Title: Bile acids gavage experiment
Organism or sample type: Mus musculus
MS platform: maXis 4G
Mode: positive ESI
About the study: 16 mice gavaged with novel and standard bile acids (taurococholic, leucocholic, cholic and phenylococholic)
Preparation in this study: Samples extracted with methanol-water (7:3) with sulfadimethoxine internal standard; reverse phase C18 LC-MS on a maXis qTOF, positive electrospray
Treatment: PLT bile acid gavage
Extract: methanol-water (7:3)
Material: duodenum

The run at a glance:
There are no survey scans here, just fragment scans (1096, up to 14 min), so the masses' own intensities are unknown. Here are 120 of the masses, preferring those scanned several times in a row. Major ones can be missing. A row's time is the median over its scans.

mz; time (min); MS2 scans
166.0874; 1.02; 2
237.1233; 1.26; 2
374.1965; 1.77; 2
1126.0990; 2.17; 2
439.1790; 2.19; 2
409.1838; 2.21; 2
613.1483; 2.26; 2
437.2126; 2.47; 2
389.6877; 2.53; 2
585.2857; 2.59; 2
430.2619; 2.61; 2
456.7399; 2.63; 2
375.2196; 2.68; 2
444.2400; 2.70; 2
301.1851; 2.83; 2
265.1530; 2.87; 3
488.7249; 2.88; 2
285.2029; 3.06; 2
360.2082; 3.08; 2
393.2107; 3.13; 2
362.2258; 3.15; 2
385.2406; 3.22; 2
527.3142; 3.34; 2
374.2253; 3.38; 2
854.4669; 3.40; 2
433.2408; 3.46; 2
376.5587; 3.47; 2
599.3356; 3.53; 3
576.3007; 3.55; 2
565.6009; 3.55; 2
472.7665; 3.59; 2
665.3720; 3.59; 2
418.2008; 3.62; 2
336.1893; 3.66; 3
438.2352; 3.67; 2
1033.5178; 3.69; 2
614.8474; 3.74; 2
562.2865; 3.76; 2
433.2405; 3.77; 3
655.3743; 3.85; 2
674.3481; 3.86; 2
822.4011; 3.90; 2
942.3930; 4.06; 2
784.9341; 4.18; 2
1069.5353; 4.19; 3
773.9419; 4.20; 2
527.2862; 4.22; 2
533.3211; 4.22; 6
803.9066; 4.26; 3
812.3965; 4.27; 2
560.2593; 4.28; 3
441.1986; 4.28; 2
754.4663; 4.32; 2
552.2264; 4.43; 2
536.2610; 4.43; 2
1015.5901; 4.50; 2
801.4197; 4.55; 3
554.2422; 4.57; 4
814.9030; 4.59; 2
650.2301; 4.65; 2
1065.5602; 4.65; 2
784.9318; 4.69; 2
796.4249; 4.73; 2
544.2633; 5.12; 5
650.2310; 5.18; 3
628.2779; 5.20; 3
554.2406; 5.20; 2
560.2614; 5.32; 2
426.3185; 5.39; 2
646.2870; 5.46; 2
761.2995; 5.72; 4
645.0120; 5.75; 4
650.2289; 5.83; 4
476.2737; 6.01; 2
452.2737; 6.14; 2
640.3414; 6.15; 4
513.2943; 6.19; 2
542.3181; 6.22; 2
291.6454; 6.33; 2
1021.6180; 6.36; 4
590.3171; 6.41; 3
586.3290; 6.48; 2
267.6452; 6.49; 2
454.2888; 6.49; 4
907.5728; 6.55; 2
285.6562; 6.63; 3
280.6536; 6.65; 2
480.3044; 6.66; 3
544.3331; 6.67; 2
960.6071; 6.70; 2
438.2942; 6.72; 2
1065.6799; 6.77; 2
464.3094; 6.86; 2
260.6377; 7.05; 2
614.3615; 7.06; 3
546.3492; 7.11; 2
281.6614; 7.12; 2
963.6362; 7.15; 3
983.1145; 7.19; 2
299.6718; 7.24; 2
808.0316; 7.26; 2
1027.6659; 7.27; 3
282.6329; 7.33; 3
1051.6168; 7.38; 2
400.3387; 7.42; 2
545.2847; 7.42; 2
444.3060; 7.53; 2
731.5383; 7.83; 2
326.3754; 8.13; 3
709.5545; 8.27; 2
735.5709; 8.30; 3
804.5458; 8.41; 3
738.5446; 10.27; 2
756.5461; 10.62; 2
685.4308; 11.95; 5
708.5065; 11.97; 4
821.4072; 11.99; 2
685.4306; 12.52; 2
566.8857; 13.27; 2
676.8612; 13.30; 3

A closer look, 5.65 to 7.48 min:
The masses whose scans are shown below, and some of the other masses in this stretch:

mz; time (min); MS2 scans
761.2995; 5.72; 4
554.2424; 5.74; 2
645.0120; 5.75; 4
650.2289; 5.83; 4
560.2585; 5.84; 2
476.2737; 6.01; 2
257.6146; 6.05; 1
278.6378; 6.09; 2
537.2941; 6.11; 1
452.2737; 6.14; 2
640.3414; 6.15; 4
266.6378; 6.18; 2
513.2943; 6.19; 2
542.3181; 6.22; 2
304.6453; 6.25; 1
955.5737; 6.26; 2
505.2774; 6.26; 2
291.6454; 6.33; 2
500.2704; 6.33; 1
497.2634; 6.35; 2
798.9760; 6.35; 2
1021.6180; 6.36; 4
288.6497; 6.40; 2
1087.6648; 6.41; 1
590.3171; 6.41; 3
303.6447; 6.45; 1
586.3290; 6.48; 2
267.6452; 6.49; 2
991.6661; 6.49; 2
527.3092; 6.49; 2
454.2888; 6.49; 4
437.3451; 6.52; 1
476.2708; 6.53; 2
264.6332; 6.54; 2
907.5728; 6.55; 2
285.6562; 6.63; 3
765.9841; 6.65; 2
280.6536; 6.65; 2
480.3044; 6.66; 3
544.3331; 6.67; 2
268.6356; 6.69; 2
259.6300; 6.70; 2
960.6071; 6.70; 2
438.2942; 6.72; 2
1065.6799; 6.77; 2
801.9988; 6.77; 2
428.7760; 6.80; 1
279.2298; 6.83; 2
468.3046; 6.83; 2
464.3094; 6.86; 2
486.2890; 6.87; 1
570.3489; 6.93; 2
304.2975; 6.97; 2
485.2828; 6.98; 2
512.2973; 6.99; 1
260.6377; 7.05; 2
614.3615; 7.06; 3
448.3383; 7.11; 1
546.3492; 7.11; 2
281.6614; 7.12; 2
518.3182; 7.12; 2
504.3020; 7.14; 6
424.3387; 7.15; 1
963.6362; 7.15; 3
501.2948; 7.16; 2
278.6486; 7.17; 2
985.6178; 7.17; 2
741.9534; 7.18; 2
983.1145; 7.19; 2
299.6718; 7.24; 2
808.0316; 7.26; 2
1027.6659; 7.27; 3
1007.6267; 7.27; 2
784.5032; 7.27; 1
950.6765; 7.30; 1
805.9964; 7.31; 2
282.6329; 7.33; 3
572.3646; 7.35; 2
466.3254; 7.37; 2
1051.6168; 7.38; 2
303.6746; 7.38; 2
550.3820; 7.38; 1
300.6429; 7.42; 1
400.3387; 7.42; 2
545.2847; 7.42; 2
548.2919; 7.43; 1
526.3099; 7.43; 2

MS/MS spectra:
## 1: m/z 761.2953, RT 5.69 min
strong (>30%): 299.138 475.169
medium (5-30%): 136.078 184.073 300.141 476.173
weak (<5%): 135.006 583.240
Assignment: Tentatively Bilirubin glucuronide, C=CC1=C(C)C(=Cc2[nH]c(Cc3[nH]c(C=C4NC(=O)C(C)=C4C=C)c(C)c3CCC(=O)O)c(CCC(=O)OC3OC(C(=O)O)C(O)C(O)C3O)c2C)NC1=O or a related isomer (C39H44N4O12, [M+H]+). Likely class: Tetrapyrroles and derivatives.
Ranked candidates for C39H44N4O12 [M+H]+: Bilirubin glucuronide, C=CC1=C(C)C(=Cc2[nH]c(Cc3[nH]c(C=C4NC(=O)C(C)=C4C=C)c(C)c3CCC(=O)O)c(CCC(=O)OC3OC(C(=O)O)C(O)C(O)C3O)c2C)NC1=O, p=23% | mono(glucosyluronic acid)bilirubin, C=CC1=C(C)C(=Cc2[nH]c(Cc3[nH]c(C=C4NC(=O)C(C)=C4C=C)c(C)c3CCC(=O)OC3OC(C(=O)O)C(O)C(O)C3O)c(CCC(=O)O)c2C)NC1=O, p=21% | C=CC1=C(C)C(=Cc2[nH]c(Cc3[nH]c(C=C4NC(=O)C(C)=C4C=C)c(C)c3CCC(=O)O)c(CCC(=O)OC3C(O)C(O)OC(C(=O)O)C3O)c2C)NC1=O, p=3% | C=CC1=C(C)C(=Cc2[nH]c(Cc3[nH]c(C=C4NC(=O)C(C)=C4C=C)c(C)c3CCC(=O)O)c(CCC(=O)OC3C(O)OC(C(=O)O)C(O)C3O)c2C)NC1=O, p=3% | none of these, p=50%

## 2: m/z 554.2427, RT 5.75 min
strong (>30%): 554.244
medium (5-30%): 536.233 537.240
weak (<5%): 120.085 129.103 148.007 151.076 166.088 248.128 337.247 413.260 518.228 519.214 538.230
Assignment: Tentative formulas, best first: C30H34F2N3O5+, score 0.15. Precursor loses H2O + NH3 to 519.214, 2 H2O to 518.228.

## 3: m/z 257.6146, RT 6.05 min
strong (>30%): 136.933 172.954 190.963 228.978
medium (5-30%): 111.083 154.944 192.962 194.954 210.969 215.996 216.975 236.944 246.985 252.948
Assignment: Reads as inorganic or metal-containing ion.

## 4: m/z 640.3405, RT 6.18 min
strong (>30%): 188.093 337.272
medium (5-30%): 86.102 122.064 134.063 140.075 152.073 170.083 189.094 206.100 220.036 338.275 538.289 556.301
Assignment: Ion C29H55NO12P+, likely [M+H]+ of C29H54NO12P; structure open. Likely class: Glycerophospholipids.
Peak assignments: m/z 337.272 C21H37O3+ | m/z 220.036 C7H11NO5P+ | m/z 188.093 C8H14NO4+
Ranked candidates for C29H54NO12P [M+H]+: CCCCCC=CCC=CCCCCCCCC(=O)OCC(O)COP(=O)(O)OCCNCC1(O)OCC(O)C(O)C1O, p=44% | CCCCCC=CCC=CCCCCCCCC(=O)OC(CO)COP(=O)(O)OCCNCC1(O)OCC(O)C(O)C1O, p=27% | Hexosyl LPE 18:2, CCCCCC=CCC=CCCCCCCCC(=O)OC(CO)COP(=O)(O)OCCNC1OC(CO)C(O)C(O)C1O, p=6% | none of these, p=23%

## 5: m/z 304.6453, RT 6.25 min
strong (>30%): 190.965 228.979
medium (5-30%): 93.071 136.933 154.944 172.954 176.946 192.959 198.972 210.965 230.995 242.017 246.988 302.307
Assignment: Reads as inorganic or metal-containing ion.

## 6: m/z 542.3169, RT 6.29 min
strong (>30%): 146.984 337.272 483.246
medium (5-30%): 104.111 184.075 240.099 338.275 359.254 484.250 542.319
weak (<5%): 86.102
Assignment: Composition C26H50NNaO7P+; not identified further. Likely class: Glycerophospholipids.
Peak assignments: m/z 542.319 precursor | m/z 483.246 C23H41NaO7P+ | m/z 359.254 C21H36NaO3+ | m/z 146.984 C4H4O4P+

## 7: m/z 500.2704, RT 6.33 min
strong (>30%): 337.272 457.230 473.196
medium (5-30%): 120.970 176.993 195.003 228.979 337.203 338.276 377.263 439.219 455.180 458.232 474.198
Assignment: Ion C23H44NNaO7P+, likely [M+Na]+ of C23H44NO7P; structure open. Likely class: Glycerophospholipids.
Peak assignments: m/z 457.230 C21H39NaO7P+ | m/z 439.219 C21H37NaO6P+ | m/z 195.003 C3H9NaO6P+ | m/z 176.993 C3H7NaO5P+ | m/z 120.970 C2H2O4P+

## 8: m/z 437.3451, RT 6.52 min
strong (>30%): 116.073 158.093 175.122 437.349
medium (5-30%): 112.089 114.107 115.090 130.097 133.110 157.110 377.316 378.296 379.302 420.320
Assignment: Ion C24H45N4O3+, likely [M+H]+ of C24H44N4O3; structure open. Likely class: Carboxylic acids and derivatives.
Peak assignments: m/z 437.349 precursor | m/z 420.320 C24H42N3O3+ | m/z 377.316 C23H41N2O2+ | m/z 175.122 C11H15N2+ | m/z 158.093 C6H12N3O2+ | m/z 157.110 C6H13N4O+ | m/z 130.097 C5H12N3O+

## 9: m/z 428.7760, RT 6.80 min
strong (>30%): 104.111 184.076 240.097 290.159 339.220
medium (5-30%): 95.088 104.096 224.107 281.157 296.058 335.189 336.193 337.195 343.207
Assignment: Not annotated.

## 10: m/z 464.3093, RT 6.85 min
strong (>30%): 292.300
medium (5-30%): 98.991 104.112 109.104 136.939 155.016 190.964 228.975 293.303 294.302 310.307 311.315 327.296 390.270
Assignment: Composition C23H47NO6P+; not identified further. Likely class: Glycerophospholipids.
Peak assignments: m/z 292.300 C20H38N+

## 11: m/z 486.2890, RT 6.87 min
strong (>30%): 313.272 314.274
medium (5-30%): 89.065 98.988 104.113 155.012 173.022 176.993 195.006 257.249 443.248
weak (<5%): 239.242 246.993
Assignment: Tentatively the lipid LPE O-18:2 (C23H46NO6P, [M+Na]+).
Peak assignments: m/z 313.272 C19H37O3+ | m/z 257.249 C16H33O2+ | m/z 176.993 C3H7NaO5P+

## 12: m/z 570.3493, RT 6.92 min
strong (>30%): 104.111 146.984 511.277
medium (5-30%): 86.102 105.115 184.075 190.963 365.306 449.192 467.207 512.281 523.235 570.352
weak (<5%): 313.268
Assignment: Tentatively the lipid LPC 20:2 (C28H54NO7P, [M+Na]+).
Peak assignments: m/z 570.352 precursor | m/z 511.277 C25H45NaO7P+ | m/z 184.075 C12H10NO+ | m/z 146.984 C4H4O4P+

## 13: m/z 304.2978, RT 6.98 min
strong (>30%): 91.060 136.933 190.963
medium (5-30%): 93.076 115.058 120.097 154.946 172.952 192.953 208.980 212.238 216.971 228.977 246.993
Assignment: Ion formula probably C21H38N+. Some main peaks are unassigned, so the spectrum may be mixed.

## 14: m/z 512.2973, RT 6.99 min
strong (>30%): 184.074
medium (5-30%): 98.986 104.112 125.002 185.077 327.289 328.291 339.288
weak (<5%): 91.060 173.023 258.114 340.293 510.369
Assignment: Ion C23H47NO9P+, likely [M+H]+ of C23H46NO9P; structure open. Likely class: Glycerophospholipids.
Peak assignments: m/z 339.288 C21H39O3+ | m/z 327.289 C20H39O3+ | m/z 258.114 C15H16NO3+ | m/z 184.074 C5H15NO4P+

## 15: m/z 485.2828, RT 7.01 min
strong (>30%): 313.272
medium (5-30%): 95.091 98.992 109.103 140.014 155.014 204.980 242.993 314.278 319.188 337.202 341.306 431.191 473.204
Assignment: Probably LPG 16:0, C22H45O9P, as [M+H]+.
Peak assignments: m/z 341.306 C21H41O3+ | m/z 337.202 C19H29O5+ | m/z 319.188 C19H27O4+ | m/z 313.272 C19H37O3+

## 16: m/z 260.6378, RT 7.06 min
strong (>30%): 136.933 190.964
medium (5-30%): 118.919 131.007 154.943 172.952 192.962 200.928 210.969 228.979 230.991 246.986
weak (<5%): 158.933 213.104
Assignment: Reads as inorganic or metal-containing ion.

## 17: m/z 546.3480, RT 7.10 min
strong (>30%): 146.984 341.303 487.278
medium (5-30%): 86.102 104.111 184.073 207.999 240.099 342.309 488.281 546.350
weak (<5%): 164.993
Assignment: Probably LPC 18:0, C26H54NO7P, as [M+Na]+. A better scan would help confirm this.
Peak assignments: m/z 546.350 precursor | m/z 487.278 C23H45NaO7P+ | m/z 207.999 C3H8NNaO6P+ | m/z 164.993 C2H7NaO5P+ | m/z 146.984 C4H4O4P+

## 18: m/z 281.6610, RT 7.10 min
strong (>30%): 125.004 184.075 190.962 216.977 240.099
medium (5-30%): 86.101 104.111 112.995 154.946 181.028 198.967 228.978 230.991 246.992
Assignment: Reads as inorganic or metal-containing ion. A better scan would help confirm this.

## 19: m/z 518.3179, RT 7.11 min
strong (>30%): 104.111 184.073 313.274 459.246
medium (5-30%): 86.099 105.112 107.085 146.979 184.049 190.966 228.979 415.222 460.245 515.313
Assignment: Probably LPC 16:0, C24H50NO7P, as [M+Na]+.
Peak assignments: m/z 460.245 C20H40NNaO7P+ | m/z 459.246 C21H41NaO7P+ | m/z 415.222 C19H37NaO6P+ | m/z 313.274 C19H37O3+ | m/z 107.085 C8H11+

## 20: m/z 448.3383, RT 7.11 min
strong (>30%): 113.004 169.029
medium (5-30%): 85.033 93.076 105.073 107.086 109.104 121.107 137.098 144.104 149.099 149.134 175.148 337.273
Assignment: Composition C27H46NO4+; not identified further. A better scan would help confirm this. Some main peaks are unassigned, so the spectrum may be mixed.

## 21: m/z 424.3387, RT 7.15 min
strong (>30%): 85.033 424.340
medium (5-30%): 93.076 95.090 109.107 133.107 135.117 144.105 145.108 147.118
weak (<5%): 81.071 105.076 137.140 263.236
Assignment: Composition C25H46NO4+; not identified further. Some main peaks are unassigned, so the spectrum may be mixed.

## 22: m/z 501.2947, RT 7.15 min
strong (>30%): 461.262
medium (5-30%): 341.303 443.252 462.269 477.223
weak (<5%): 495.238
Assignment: Ion formula probably C24H47NaO7P+. This ion alone may not settle the call.
Peak assignments: m/z 461.262 C21H43NaO7P+ | m/z 443.252 C21H41NaO6P+ | m/z 341.303 C21H41O3+

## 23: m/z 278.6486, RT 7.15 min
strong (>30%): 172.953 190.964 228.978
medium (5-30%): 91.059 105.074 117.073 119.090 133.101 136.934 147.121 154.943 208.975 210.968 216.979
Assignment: Reads as inorganic or metal-containing ion. A better scan would help confirm this.

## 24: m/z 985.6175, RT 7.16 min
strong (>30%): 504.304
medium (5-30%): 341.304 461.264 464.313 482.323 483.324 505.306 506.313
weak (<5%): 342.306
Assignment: Ion formula probably C46H96N2NaO14P2+.

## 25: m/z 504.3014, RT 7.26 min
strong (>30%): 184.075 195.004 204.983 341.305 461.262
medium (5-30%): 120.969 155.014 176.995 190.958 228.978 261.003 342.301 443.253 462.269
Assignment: Tentatively the lipid LPE 18:0 (C23H48NO7P, [M+Na]+).
Peak assignments: m/z 461.262 C21H43NaO7P+ | m/z 443.253 C21H41NaO6P+ | m/z 342.301 C20H40NO3+ | m/z 341.305 C21H41O3+ | m/z 195.004 C3H9NaO6P+ | m/z 120.969 C2H2O4P+

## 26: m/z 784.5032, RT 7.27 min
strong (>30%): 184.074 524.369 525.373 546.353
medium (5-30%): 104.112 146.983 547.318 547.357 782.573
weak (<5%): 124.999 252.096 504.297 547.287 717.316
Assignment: Ion formula probably C42H75NO10P+. Likely class: Glycerophospholipids.
Peak assignments: m/z 524.369 C26H55NO7P+ | m/z 184.074 C5H15NO4P+ | m/z 124.999 C2H6O4P+

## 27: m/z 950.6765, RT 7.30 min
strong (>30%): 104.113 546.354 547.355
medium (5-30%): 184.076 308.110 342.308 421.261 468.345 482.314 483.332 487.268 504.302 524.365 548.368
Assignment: Ion formula probably C54H97NO10P+.
Peak assignments: m/z 548.368 C28H55NO7P+ | m/z 546.354 C28H53NO7P+ | m/z 483.332 C27H47O7+ | m/z 482.314 C26H44NO7+ | m/z 421.261 C24H37O6+ | m/z 308.110 C8H23NO9P+ | m/z 184.076 C12H10NO+

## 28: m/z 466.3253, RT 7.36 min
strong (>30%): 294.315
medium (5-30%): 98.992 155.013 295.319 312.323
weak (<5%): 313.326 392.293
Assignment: Tentatively the lipid LPE O-18:1 (C23H48NO6P, [M+H]+). This ion alone may not settle the call.
Peak assignments: m/z 392.293 C20H43NO4P+ | m/z 294.315 C20H40N+

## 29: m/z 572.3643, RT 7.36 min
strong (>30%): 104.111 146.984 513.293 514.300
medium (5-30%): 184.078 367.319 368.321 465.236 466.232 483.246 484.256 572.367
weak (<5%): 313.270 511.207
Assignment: Ion C28H56NNaO7P+, likely [M+Na]+ of C28H56NO7P; structure open. Likely class: Glycerophospholipids.
Peak assignments: m/z 572.367 precursor | m/z 513.293 C25H47NaO7P+ | m/z 146.984 C4H4O4P+

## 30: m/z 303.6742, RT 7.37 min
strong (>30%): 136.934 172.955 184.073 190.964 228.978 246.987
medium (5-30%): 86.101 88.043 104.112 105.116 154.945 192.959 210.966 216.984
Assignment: Reads as inorganic or metal-containing ion.

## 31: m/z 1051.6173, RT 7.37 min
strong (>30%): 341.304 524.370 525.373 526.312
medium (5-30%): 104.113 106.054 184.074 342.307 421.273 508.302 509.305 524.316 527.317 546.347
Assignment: Ion formula probably C48H97N2O18P2+. Some main peaks are unassigned, so the spectrum may be mixed.

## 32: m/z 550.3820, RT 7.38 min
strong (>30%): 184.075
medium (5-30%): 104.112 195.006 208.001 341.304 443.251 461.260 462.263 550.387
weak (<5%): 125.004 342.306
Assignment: Elutes with scan 29, and the two masses fit one molecule, C28H56NO7P, as [M+Na]+ there and [M+H]+ here. Lipid LPC 20:1 (C28H56NO7P, [M+H]+); chains and positions are not fixed.
Peak assignments: m/z 550.387 precursor | m/z 341.304 C21H41O3+ | m/z 208.001 C5H7NO6P+ | m/z 195.006 C5H8O6P+

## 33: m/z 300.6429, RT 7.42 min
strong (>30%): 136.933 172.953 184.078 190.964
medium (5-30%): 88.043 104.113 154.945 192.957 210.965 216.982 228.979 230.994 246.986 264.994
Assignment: Reads as inorganic or metal-containing ion.

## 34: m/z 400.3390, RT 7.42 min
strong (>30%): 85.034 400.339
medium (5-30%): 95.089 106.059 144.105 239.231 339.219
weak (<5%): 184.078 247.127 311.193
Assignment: Ion formula probably C23H46NO4+. Some main peaks are unassigned, so the spectrum may be mixed.

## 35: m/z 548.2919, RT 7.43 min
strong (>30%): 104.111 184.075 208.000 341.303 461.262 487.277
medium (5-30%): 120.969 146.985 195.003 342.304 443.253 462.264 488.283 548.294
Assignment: Composition C24H48NNaO9P+; not identified further. Likely class: Glycerophospholipids.
Peak assignments: m/z 548.294 precursor | m/z 487.277 C23H45NaO7P+ | m/z 341.303 C21H41O3+ | m/z 195.003 C3H9NaO6P+ | m/z 146.985 C4H4O4P+ | m/z 120.969 C2H2O4P+

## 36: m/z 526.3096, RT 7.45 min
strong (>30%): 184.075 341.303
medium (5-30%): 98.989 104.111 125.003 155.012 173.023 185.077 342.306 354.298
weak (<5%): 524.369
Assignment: Tentatively the lipid LPS 18:0 (C24H48NO9P, [M+H]+).
Peak assignments: m/z 341.303 C21H41O3+

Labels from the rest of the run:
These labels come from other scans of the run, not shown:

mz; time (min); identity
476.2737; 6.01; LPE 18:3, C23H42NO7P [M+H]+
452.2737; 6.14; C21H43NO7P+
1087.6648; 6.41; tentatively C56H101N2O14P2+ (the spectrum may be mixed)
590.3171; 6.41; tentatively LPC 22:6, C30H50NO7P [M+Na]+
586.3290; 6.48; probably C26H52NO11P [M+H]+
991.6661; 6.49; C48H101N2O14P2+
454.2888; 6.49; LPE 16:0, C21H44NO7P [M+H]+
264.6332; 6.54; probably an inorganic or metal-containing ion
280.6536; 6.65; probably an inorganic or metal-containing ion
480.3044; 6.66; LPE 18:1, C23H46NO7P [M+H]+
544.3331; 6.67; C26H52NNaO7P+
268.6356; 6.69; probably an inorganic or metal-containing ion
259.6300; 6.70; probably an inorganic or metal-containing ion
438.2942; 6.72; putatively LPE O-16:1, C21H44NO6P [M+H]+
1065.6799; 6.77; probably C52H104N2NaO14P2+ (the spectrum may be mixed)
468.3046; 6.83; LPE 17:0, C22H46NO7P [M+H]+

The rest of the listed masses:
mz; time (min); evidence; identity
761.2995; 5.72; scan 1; tentatively Bilirubin glucuronide or an isomer, C39H44N4O12 [M+H]+
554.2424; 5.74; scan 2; not assigned
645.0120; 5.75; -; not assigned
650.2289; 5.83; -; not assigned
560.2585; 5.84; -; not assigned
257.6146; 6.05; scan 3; probably an inorganic or metal-containing ion
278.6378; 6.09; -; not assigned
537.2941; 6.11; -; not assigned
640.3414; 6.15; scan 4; probably C29H54NO12P [M+H]+
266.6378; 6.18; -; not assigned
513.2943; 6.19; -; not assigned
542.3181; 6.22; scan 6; C26H50NNaO7P+
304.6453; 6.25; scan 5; probably an inorganic or metal-containing ion
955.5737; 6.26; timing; probably [2M+H]+ of the molecule that gives 500.2704 (C23H44NO7P)
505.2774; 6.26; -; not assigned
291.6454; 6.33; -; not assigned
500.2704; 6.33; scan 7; probably C23H44NO7P [M+Na]+
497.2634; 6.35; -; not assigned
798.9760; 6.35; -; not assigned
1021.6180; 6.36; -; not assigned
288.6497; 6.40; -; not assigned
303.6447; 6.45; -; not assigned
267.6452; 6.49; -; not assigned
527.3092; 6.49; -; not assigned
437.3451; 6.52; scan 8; probably C24H44N4O3 [M+H]+
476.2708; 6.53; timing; probably [M+Na]+ of the molecule that gives 454.2888 (LPE 16:0)
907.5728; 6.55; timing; probably [2M+H]+ of the molecule that gives 454.2888 (LPE 16:0)
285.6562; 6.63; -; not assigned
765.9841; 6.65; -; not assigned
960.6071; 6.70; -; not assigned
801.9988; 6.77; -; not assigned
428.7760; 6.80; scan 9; not assigned
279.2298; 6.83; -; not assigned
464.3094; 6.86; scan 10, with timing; probably [M+H]+ of the molecule that gives 486.2890 (tentatively LPE O-18:2)
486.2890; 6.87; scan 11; tentatively LPE O-18:2, C23H46NO6P [M+Na]+
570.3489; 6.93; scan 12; tentatively LPC 20:2, C28H54NO7P [M+Na]+
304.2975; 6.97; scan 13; tentatively C21H38N+ (the spectrum may be mixed)
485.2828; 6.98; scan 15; likely LPG 16:0, C22H45O9P [M+H]+
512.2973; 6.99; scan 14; probably C23H46NO9P [M+H]+
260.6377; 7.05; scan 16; probably an inorganic or metal-containing ion
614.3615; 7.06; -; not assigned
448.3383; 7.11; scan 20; probably C27H46NO4+ (the spectrum may be mixed)
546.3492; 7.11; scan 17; likely LPC 18:0, C26H54NO7P [M+Na]+
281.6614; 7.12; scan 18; probably an inorganic or metal-containing ion
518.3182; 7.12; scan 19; likely LPC 16:0, C24H50NO7P [M+Na]+
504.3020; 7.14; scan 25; tentatively LPE 18:0, C23H48NO7P [M+Na]+
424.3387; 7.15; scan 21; probably C25H46NO4+ (the spectrum may be mixed)
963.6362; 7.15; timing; probably [2M+H]+ of the molecule that gives 504.3020 (tentatively LPE 18:0)
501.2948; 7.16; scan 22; tentatively C24H47NaO7P+
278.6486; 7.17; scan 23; probably an inorganic or metal-containing ion
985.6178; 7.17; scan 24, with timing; probably [2M+Na]+ of the molecule that gives 504.3020 (tentatively LPE 18:0)
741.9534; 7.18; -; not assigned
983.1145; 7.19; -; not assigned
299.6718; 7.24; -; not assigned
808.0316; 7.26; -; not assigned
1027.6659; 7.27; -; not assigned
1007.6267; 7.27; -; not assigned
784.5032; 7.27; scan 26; tentatively C42H75NO10P+
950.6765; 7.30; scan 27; tentatively C54H97NO10P+
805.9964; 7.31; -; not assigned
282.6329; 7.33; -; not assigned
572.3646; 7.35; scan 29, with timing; probably [M+Na]+ of the molecule that gives 550.3820 (LPC 20:1)
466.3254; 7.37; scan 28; tentatively LPE O-18:1, C23H48NO6P [M+H]+
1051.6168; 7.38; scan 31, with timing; probably [2M+H]+ of the molecule that gives 526.3099 (tentatively LPS 18:0)
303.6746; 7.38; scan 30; probably an inorganic or metal-containing ion
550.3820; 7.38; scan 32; LPC 20:1, C28H56NO7P [M+H]+
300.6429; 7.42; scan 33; probably an inorganic or metal-containing ion
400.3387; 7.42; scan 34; tentatively C23H46NO4+ (the spectrum may be mixed)
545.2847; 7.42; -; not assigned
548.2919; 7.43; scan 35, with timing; probably [M+Na]+ of the molecule that gives 526.3099 (tentatively LPS 18:0)
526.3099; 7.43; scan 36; tentatively LPS 18:0, C24H48NO9P [M+H]+

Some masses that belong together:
- At 6.33 min, 2 masses probably come from one molecule, C23H44NO7P: 500.2704 [M+Na]+ and 955.5737 [2M+H]+.
- At 6.49 min, 3 masses probably come from one molecule, LPE 16:0 (C21H44NO7P): 454.2888 [M+H]+, 476.2708 [M+Na]+ and 907.5728 [2M+H]+.
- At 6.87 min, 2 masses probably come from one molecule, tentatively LPE O-18:2 (C23H46NO6P): 486.2890 [M+Na]+ and 464.3094 [M+H]+.
- At 7.14 min, 3 masses probably come from one molecule, tentatively LPE 18:0 (C23H48NO7P): 504.3020 [M+Na]+, 963.6362 [2M+H]+ and 985.6178 [2M+Na]+.
- At 7.38 min, 2 masses probably come from one molecule, LPC 20:1 (C28H56NO7P): 550.3820 [M+H]+ and 572.3646 [M+Na]+.
- At 7.43 min, 3 masses probably come from one molecule, tentatively LPS 18:0 (C24H48NO9P): 526.3099 [M+H]+, 548.2919 [M+Na]+ and 1051.6168 [2M+H]+.